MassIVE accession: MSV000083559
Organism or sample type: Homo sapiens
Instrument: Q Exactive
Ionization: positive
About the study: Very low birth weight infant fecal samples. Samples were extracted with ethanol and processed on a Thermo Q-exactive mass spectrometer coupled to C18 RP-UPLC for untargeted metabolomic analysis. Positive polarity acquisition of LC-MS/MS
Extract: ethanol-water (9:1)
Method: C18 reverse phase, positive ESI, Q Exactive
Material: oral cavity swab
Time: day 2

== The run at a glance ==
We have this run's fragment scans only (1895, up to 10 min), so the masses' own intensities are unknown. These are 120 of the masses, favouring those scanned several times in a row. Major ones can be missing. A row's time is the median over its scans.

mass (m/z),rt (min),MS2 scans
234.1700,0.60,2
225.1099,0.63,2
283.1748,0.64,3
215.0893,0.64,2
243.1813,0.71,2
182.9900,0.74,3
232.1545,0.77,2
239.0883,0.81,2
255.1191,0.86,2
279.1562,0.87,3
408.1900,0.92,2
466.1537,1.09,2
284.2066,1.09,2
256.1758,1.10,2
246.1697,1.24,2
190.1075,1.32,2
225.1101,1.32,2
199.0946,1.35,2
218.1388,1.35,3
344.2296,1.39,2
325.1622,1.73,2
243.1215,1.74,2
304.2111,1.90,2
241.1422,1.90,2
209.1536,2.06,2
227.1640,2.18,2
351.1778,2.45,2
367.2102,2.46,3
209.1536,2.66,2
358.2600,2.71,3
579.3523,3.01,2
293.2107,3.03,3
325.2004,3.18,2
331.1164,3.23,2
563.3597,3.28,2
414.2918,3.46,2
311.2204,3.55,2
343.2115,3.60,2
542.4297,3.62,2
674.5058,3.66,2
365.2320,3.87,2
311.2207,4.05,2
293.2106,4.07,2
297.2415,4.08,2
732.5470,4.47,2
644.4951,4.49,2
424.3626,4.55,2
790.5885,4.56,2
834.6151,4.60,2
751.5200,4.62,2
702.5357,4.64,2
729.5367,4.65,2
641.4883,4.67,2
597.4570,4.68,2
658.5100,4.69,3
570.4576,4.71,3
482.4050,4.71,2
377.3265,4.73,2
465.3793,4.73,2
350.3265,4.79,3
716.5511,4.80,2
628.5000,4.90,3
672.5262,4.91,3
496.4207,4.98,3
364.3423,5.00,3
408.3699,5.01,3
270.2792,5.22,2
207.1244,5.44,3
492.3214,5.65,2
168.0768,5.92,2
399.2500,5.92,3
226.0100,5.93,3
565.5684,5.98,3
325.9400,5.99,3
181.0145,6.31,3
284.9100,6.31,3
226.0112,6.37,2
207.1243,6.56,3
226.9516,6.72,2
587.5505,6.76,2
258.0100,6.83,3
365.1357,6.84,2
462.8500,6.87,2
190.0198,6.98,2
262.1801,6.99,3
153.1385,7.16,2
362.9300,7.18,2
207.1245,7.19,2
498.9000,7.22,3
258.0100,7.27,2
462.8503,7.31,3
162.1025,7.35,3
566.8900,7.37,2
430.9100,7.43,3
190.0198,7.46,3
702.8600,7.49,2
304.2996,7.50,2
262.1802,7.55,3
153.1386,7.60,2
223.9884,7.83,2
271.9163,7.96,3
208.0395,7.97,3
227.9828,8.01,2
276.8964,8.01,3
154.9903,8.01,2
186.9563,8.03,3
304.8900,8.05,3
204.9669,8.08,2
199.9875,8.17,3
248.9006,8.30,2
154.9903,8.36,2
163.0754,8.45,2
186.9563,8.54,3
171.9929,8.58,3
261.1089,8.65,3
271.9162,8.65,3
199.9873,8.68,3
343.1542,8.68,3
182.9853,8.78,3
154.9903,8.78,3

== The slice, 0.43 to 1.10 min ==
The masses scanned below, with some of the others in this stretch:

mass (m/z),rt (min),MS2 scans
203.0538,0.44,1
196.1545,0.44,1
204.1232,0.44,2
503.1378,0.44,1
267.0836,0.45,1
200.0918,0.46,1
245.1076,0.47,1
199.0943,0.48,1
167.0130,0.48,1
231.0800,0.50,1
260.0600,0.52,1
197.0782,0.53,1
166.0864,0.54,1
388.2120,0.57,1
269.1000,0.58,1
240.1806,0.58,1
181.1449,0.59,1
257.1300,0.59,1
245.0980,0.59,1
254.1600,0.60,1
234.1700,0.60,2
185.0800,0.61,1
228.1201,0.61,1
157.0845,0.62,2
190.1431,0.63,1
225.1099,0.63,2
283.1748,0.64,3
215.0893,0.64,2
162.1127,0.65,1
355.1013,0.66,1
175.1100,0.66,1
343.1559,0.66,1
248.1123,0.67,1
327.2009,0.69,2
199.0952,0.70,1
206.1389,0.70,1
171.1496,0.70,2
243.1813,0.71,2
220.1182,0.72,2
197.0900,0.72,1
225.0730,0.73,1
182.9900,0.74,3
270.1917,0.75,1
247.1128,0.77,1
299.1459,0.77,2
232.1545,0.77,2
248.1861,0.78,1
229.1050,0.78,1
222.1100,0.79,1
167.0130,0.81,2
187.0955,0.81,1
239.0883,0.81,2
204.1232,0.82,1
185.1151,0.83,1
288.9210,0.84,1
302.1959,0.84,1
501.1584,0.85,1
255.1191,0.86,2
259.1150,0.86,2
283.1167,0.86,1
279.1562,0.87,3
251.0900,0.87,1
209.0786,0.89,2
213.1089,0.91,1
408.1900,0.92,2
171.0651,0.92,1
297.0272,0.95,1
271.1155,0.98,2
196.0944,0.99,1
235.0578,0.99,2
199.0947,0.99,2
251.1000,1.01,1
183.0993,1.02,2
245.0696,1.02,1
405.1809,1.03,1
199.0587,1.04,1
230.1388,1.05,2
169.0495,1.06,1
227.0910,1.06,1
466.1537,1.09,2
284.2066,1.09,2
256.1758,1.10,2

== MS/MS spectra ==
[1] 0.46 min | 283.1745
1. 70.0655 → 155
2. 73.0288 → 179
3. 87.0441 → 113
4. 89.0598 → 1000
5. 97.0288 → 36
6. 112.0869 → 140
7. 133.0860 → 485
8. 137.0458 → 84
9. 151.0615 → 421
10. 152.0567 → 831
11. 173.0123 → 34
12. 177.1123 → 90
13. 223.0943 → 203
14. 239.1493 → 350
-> Fragments with one fitting formula: 89.0598 C4H9O2+, 87.0441 C4H7O2+, 73.0288 C3H5O2+, 70.0655 C4H8N+. Often a marker: 89.0598 (polyethylene glycol unit), 70.0655 (proline immonium); isomers are possible.

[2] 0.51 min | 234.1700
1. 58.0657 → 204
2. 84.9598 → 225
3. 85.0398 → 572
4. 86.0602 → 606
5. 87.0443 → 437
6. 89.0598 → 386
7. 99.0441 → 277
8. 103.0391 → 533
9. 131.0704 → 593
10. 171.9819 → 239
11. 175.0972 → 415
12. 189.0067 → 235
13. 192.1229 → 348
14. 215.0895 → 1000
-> Best ion formula, uncertain: C11H24NO4+. A better scan would help confirm this. Confidence 0.84.
Fragment ions:
m/z 58.0657 C3H8N+
m/z 86.0602 C4H8NO+
m/z 87.0443 C4H7O2+
m/z 89.0598 C4H9O2+
m/z 99.0441 C5H7O2+
m/z 103.0391 C4H7O3+
m/z 131.0704 C6H11O3+
m/z 175.0972 C8H15O4+
m/z 192.1229 C8H18NO4+

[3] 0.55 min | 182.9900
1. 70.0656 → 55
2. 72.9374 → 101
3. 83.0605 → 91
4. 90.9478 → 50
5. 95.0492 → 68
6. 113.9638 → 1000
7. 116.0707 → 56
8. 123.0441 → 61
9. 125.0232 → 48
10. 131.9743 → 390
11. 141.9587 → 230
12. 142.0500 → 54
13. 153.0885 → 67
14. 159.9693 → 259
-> Likely inorganic or metal-containing ion. A better scan would help confirm this. Confidence 0.78.

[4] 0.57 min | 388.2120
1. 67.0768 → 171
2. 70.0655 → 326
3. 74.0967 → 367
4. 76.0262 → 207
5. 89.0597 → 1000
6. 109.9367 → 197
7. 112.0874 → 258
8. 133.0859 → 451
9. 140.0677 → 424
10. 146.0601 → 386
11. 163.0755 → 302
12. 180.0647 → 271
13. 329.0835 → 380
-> Best ion formula, uncertain: C22H30NO5+. A better scan would help confirm this. Confidence 0.77.
Fragment ions:
m/z 70.0655 C4H8N+
m/z 74.0967 C4H12N+
m/z 146.0601 C9H8NO+
m/z 163.0755 C10H11O2+
m/z 180.0647 C9H10NO3+

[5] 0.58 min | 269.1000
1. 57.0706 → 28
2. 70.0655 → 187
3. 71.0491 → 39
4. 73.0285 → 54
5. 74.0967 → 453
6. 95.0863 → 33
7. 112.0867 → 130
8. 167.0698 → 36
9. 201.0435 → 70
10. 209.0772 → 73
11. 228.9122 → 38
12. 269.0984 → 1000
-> Formula candidates: C9H13N6O4+ 0.17. Fragments with one fitting formula: 112.0867 C5H10N3+, 95.0863 C7H11+, 74.0967 C4H12N+, 73.0285 C3H5O2+, 70.0655 C4H8N+, 57.0706 C4H9+. Often a marker: 70.0655 (proline immonium); isomers are possible.

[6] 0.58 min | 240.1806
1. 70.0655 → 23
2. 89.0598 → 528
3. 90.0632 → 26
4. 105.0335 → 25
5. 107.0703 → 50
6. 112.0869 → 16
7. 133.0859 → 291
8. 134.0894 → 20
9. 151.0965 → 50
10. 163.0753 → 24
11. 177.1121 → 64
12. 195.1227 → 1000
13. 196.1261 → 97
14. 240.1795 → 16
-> Likely 3,6,9,12-Tetraoxatetradecan-1-ol, CCOCCOCCOCCOCCO (C10H22O5, [M+NH4]+). Confidence 0.73.
Fragment ions:
m/z 89.0598 C4H9O2+
m/z 107.0703 C4H11O3+ (piece *OCCOCCO)
m/z 151.0965 C6H15O4+ (piece *OCCOCCOCCO)
m/z 177.1121 C8H17O4+
m/z 195.1227 C8H19O5+
m/z 240.1795 C10H26NO5+ (precursor)
Ranked candidates for C10H22O5 [M+NH4]+:
3,6,9,12-Tetraoxatetradecan-1-ol, CCOCCOCCOCCOCCO (73%)
other (27%)

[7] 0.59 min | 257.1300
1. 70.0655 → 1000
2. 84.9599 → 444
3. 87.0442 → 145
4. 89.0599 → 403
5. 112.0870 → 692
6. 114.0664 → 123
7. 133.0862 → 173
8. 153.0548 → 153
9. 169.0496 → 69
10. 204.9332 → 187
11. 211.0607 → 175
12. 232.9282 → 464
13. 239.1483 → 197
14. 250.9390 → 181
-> Fragments with one fitting formula: 89.0599 C4H9O2+, 87.0442 C4H7O2+, 70.0655 C4H8N+. Often a marker: 89.0599 (polyethylene glycol unit), 70.0655 (proline immonium); isomers are possible.

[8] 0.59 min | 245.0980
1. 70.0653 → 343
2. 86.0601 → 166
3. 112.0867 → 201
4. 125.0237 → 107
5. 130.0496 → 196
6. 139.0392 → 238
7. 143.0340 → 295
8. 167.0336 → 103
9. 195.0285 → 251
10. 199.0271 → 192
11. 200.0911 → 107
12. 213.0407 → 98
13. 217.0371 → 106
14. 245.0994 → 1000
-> Unknown.

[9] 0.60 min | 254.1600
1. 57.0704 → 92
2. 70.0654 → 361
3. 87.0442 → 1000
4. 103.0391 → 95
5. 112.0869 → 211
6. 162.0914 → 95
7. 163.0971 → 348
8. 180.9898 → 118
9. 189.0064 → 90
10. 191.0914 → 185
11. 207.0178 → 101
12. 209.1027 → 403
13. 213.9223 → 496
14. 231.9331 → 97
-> Best ion formula, uncertain: C10H24NO6+. Confidence 0.85.
Fragment ions:
m/z 57.0704 C4H9+
m/z 87.0442 C4H7O2+
m/z 103.0391 C4H7O3+
m/z 163.0971 C7H15O4+
m/z 191.0914 C8H15O5+
m/z 209.1027 C8H17O6+

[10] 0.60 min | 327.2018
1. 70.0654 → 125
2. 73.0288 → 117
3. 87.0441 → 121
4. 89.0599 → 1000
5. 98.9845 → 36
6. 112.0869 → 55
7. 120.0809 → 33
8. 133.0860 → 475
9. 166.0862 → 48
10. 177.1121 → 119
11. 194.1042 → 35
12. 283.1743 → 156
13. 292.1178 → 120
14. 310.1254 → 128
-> Fragments with one fitting formula: 112.0869 C5H10N3+, 89.0599 C4H9O2+, 87.0441 C4H7O2+, 73.0288 C3H5O2+, 70.0654 C4H8N+. Often a marker: 89.0599 (polyethylene glycol unit); isomers are possible.

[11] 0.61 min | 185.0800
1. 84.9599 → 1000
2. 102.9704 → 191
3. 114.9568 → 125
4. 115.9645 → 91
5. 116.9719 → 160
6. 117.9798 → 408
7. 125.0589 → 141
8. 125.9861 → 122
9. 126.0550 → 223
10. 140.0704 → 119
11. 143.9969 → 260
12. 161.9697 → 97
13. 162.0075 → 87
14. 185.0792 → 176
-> Best ion formula, uncertain: C9H13O4+. Much of the strong signal is not assigned to this ion.

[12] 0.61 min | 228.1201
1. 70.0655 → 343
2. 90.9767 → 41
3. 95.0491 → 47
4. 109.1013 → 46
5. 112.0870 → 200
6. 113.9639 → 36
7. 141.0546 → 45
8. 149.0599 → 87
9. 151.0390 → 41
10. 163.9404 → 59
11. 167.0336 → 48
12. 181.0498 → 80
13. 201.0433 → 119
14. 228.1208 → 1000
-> C9H19NNaO4+; most likely C9H19NO4 as [M+Na]+. No structure assigned.

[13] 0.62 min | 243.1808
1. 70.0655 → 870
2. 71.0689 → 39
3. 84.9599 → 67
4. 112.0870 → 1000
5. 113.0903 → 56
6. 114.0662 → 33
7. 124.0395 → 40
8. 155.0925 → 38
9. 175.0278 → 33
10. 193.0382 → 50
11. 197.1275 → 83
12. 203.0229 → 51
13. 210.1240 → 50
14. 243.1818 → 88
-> Formula candidates: C11H23N4O2+ 0.11. Fragments with one fitting formula: 70.0655 C4H8N+. Often a marker: 70.0655 (proline immonium); isomers are possible.

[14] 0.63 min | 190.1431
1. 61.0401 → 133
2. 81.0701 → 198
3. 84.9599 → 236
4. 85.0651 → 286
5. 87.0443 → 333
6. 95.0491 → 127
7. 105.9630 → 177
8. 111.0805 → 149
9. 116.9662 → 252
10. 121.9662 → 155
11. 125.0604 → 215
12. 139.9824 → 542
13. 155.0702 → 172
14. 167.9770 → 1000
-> C9H20NO3+; most likely C9H16O3 as [M+NH4]+. No structure assigned. Much of the strong signal is not assigned to this ion.

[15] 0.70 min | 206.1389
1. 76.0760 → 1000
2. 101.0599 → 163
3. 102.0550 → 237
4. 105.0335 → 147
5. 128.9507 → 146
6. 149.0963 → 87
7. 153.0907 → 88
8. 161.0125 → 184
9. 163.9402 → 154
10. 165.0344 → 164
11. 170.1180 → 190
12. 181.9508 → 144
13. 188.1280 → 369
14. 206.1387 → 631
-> [M+H]+ of C9H19NO4; best candidate, uncertain: Dexpanthenol, CC(C)(CO)C(O)C(=O)NCCCO. Confidence 0.58.
Fragment ions:
m/z 76.0760 C3H10NO+
m/z 101.0599 C5H9O2+
m/z 102.0550 C4H8NO2+
m/z 105.0335 C7H5O+
m/z 153.0907 C9H13O2+
m/z 170.1180 C9H16NO2+
m/z 188.1280 C9H18NO3+
m/z 206.1387 C9H20NO4+ (precursor)
Ranked candidates for C9H19NO4 [M+H]+:
Dexpanthenol, CC(C)(CO)C(O)C(=O)NCCCO (58%)
other (42%)

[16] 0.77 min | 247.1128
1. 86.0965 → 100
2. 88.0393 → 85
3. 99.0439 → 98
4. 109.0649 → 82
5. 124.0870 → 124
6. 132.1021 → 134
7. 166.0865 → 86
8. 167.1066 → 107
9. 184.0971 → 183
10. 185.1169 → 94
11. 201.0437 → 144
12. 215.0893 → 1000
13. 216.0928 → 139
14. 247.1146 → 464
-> Fragments with one fitting formula: 132.1021 C6H14NO2+, 109.0649 C7H9O+, 88.0393 C3H6NO2+, 86.0965 C5H12N+.

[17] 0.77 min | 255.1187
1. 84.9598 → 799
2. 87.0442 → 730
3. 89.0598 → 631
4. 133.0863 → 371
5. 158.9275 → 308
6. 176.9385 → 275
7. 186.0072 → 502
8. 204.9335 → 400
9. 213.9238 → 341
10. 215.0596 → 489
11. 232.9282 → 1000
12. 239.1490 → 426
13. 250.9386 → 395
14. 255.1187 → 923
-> Fragments with one fitting formula: 89.0598 C4H9O2+, 87.0442 C4H7O2+. Often a marker: 89.0598 (polyethylene glycol unit); isomers are possible.

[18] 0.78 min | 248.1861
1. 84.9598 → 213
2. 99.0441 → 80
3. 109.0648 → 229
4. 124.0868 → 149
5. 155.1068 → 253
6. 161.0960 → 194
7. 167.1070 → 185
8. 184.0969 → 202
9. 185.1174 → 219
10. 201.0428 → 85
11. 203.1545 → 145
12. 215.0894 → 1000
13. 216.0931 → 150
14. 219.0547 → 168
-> C12H26NO4+; most likely C12H22O4 as [M+NH4]+. No structure assigned. Much of the strong signal is not assigned to this ion.

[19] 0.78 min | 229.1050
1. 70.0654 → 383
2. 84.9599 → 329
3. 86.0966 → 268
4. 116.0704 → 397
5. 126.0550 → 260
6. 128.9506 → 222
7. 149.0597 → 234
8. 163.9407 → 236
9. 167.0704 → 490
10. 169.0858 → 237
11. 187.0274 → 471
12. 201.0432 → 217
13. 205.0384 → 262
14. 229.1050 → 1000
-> Fragments with one fitting formula: 86.0966 C5H12N+, 70.0654 C4H8N+. Often a marker: 86.0966 (leucine or isoleucine immonium), 70.0654 (proline immonium); isomers are possible.

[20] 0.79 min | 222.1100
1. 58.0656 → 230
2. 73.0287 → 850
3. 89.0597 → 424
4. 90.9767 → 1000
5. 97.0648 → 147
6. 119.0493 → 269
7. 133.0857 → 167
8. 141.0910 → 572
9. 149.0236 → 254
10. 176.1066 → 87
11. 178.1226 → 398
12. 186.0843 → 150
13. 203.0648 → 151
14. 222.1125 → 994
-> C12H16NO3+; most likely C12H15NO3 as [M+H]+. No structure assigned. Confidence 0.84.
Fragment ions:
m/z 58.0656 C3H8N+
m/z 73.0287 C3H5O2+
m/z 97.0648 C6H9O+
m/z 119.0493 C8H7O+
m/z 141.0910 C8H13O2+
m/z 149.0236 C8H5O3+
m/z 176.1066 C11H14NO+
m/z 178.1226 C11H16NO+
m/z 222.1125 C12H16NO3+ (precursor)

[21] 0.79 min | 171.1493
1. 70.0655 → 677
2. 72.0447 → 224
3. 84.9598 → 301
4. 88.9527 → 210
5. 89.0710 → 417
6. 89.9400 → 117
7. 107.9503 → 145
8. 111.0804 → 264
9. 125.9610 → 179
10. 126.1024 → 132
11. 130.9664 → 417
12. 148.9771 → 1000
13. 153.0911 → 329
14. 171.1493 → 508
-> Best ion formula, uncertain: C9H19N2O+. Much of the strong signal is not assigned to this ion.

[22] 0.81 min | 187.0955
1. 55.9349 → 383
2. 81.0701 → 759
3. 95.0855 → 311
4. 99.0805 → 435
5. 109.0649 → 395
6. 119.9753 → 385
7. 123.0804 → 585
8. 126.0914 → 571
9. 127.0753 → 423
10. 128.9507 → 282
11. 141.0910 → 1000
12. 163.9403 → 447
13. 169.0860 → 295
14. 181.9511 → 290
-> The ion is C9H15O4+. A better scan would help confirm this. Confidence 0.94.
Fragment ions:
m/z 81.0701 C6H9+
m/z 95.0855 C7H11+
m/z 99.0805 C6H11O+
m/z 109.0649 C7H9O+
m/z 123.0804 C8H11O+
m/z 127.0753 C7H11O2+
m/z 141.0910 C8H13O2+
m/z 169.0860 C9H13O3+

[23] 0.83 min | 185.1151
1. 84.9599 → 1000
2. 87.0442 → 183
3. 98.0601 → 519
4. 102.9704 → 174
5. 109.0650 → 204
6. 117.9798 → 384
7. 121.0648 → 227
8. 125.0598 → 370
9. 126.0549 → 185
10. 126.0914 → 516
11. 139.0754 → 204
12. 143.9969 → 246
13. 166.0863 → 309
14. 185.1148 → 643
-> Fragments with one fitting formula: 109.0650 C7H9O+.

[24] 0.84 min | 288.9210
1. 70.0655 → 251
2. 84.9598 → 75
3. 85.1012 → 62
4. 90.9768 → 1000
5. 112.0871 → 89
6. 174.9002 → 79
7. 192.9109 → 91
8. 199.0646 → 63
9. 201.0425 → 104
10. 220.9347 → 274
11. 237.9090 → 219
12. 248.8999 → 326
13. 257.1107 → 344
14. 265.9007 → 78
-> Likely inorganic or metal-containing ion. A better scan would help confirm this. Confidence 0.78.

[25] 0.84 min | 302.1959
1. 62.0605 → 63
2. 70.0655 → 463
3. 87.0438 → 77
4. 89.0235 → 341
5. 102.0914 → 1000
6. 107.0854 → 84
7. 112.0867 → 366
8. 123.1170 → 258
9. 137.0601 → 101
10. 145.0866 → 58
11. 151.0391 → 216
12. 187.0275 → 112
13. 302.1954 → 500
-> C15H28NO5+; most likely C15H27NO5 as [M+H]+. No structure assigned. A better scan would help confirm this. Confidence 0.83.
Fragment ions:
m/z 62.0605 C2H8NO+
m/z 70.0655 C4H8N+
m/z 87.0438 C4H7O2+
m/z 89.0235 C3H5O3+
m/z 102.0914 C5H12NO+
m/z 107.0854 C8H11+
m/z 123.1170 C9H15+
m/z 137.0601 C8H9O2+
m/z 145.0866 C7H13O3+
m/z 151.0391 C8H7O3+
m/z 302.1954 C15H28NO5+ (precursor)
Ranked candidates for C15H27NO5 [M+H]+:
CC1(C)CC(OC(=O)CCC(=O)O)CC(C)(C)N1CCO (42%)
CCON1C(C)(C)CC(OC(=O)CCC(=O)O)CC1(C)C (3%)
other (55%)

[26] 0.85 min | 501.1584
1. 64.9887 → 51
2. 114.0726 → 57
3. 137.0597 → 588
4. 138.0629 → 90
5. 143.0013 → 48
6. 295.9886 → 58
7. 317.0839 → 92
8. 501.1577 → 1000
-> Tentatively Kelampayoside A, COc1cc(OC2OC(COC3OCC(O)(CO)C3O)C(O)C(O)C2O)cc(OC)c1OC or a related isomer (C20H30O13, [M+Na]+). A better scan would help confirm this. Confidence 0.62.
Fragment ions:
m/z 137.0597 C8H9O2+
m/z 317.0839 C11H18NaO9+
m/z 501.1577 C20H30NaO13+ (precursor)
Ranked candidates for C20H30O13 [M+Na]+:
Kelampayoside A, COc1cc(OC2OC(COC3OCC(O)(CO)C3O)C(O)C(O)C2O)cc(OC)c1OC (13%)
COc1cc(OC2OC(COC3OCC(O)C(O)C3O)C(O)C(O)C2O)cc(OC)c1OC (4%)
other (83%)

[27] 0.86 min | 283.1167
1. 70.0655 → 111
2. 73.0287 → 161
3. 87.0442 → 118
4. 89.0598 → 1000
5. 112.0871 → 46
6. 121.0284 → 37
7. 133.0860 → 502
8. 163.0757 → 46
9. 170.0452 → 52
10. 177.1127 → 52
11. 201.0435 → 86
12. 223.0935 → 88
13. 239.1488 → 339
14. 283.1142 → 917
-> Fragments with one fitting formula: 89.0598 C4H9O2+, 87.0442 C4H7O2+, 73.0287 C3H5O2+, 70.0655 C4H8N+. Often a marker: 89.0598 (polyethylene glycol unit); isomers are possible.

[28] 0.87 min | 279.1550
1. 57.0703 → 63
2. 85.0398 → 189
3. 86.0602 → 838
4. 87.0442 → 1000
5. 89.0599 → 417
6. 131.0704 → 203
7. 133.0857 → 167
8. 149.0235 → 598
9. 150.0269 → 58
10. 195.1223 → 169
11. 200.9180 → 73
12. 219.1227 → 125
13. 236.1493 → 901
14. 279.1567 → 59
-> Formula candidates: C11H23N2O6+ 0.38. Precursor loses HNCO to 236.1493. Fragments with one fitting formula: 89.0599 C4H9O2+, 87.0442 C4H7O2+, 86.0602 C4H8NO+, 85.0398 C3H5N2O+, 57.0703 C4H9+. Often a marker: 89.0599 (polyethylene glycol unit); isomers are possible.

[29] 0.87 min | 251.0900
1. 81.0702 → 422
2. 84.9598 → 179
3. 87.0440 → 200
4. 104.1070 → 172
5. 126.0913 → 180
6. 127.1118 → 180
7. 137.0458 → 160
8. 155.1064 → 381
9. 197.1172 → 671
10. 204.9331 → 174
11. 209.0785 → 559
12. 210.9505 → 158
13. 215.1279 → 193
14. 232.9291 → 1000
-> Precursor loses C2H2O to 209.0785. Fragments with one fitting formula: 104.1070 C5H14NO+, 87.0440 C4H7O2+, 81.0702 C6H9+. Often a marker: 104.1070 (choline); isomers are possible.

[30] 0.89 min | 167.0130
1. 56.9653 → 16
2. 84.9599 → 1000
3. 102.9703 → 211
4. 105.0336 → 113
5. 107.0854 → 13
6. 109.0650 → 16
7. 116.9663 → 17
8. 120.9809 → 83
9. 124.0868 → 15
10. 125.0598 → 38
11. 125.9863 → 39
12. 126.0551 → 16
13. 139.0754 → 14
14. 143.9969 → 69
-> Likely inorganic or metal-containing ion. A better scan would help confirm this. Confidence 0.78.

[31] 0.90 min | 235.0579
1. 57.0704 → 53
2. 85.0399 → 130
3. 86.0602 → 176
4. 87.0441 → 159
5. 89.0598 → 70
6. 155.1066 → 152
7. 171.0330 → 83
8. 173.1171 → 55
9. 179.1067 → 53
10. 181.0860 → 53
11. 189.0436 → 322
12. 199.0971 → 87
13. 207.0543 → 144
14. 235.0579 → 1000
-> The ion is C10H12NaO5+. This ion alone may not settle the call.

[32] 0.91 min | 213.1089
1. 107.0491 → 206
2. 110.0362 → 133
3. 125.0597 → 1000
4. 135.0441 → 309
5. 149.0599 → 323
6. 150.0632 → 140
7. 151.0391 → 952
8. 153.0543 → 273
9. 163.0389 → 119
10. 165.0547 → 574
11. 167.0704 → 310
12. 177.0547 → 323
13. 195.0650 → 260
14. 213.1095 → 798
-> Best ion formula, uncertain: C9H18NaO4+. This spectrum alone may not be enough to confirm it. Much of the strong signal is not assigned to this ion.

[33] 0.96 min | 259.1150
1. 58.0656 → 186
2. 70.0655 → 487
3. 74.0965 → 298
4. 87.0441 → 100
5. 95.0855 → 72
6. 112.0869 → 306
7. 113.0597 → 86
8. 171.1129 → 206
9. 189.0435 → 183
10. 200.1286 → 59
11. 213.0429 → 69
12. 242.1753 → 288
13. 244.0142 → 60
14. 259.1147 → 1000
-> Fragments with one fitting formula: 95.0855 C7H11+, 87.0441 C4H7O2+, 74.0965 C4H12N+, 70.0655 C4H8N+, 58.0656 C3H8N+. Often a marker: 70.0655 (proline immonium); isomers are possible.

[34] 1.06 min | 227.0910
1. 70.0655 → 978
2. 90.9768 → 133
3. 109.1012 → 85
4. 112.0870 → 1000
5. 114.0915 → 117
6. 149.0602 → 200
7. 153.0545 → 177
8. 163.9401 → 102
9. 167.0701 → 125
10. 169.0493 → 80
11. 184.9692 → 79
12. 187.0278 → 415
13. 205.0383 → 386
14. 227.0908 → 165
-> Precursor loses C2H4O2 to 167.0701. Fragments with one fitting formula: 109.1012 C8H13+, 70.0655 C4H8N+. Often a marker: 70.0655 (proline immonium); isomers are possible.

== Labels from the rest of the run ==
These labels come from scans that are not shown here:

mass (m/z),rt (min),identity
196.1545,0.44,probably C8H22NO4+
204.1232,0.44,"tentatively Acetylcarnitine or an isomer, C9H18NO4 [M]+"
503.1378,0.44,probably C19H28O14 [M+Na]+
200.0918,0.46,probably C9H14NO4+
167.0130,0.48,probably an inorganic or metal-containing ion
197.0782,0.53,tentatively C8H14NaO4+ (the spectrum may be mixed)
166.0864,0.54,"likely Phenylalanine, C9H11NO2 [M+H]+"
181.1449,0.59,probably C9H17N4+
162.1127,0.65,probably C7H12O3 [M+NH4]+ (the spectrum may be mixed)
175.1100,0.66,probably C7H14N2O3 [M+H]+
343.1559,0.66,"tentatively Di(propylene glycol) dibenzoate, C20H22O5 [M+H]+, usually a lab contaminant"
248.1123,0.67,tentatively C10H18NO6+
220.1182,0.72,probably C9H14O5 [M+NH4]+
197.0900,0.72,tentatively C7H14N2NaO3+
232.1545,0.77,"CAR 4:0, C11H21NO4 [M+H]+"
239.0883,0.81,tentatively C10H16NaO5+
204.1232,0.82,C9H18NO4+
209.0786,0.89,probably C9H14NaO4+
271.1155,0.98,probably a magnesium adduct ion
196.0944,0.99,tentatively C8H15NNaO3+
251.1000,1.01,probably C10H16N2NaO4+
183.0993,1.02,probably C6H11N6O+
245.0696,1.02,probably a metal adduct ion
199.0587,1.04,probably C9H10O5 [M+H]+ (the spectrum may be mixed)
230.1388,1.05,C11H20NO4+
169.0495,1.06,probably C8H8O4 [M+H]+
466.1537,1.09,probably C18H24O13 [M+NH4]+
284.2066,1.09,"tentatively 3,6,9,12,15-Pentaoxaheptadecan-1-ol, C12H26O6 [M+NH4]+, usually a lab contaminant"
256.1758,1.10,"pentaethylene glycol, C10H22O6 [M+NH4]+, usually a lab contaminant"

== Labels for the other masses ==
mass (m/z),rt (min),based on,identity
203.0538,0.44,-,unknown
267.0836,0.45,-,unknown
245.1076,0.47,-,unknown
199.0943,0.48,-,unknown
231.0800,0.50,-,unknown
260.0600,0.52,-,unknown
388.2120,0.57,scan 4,tentatively C22H30NO5+
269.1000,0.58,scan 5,unknown
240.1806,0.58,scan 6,"likely 3,6,9,12-Tetraoxatetradecan-1-ol, C10H22O5 [M+NH4]+, usually a lab contaminant"
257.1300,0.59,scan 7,unknown
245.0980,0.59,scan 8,unknown
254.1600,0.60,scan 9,tentatively C10H24NO6+
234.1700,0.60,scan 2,tentatively C11H24NO4+
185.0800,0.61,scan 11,tentatively C9H13O4+ (the spectrum may be mixed)
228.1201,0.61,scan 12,probably C9H19NO4 [M+Na]+
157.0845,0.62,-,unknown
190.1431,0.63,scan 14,probably C9H16O3 [M+NH4]+ (the spectrum may be mixed)
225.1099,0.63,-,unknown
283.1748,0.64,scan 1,unknown
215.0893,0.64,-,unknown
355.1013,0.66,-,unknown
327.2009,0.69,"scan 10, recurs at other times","unknown (perhaps background, or a peak's tail)"
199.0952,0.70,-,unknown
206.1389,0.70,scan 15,"tentatively Dexpanthenol, C9H19NO4 [M+H]+"
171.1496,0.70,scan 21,tentatively C9H19N2O+ (the spectrum may be mixed)
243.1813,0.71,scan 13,unknown
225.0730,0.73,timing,probably [M+Na]+ of the molecule that gives 220.1182 (C9H14O5)
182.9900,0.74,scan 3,probably an inorganic or metal-containing ion
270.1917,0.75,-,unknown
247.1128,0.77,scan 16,unknown
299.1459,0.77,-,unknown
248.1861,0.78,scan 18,probably C12H22O4 [M+NH4]+ (the spectrum may be mixed)
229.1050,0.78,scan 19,unknown
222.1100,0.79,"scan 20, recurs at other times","probably C12H15NO3 [M+H]+ (perhaps background, or a peak's tail)"
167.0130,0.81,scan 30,probably an inorganic or metal-containing ion
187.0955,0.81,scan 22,probably C9H15O4+
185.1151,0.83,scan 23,unknown
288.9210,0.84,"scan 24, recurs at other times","probably an inorganic or metal-containing ion (perhaps background, or a peak's tail)"
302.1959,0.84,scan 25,probably C15H27NO5 [M+H]+
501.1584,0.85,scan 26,"tentatively Kelampayoside A or an isomer, C20H30O13 [M+Na]+"
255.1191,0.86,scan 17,unknown
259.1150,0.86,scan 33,unknown
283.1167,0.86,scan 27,unknown
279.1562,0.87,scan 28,unknown
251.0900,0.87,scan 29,unknown
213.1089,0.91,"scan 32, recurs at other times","tentatively C9H18NaO4+ (the spectrum may be mixed) (perhaps background, or a peak's tail)"
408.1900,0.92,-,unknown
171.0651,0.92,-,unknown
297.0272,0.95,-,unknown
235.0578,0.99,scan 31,probably C10H12NaO5+
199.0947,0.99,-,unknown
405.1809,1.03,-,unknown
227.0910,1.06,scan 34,unknown

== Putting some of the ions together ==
- At 0.72 min, 2 masses probably come from one molecule, C9H14O5: 220.1182 [M+NH4]+ and 225.0730 [M+Na]+.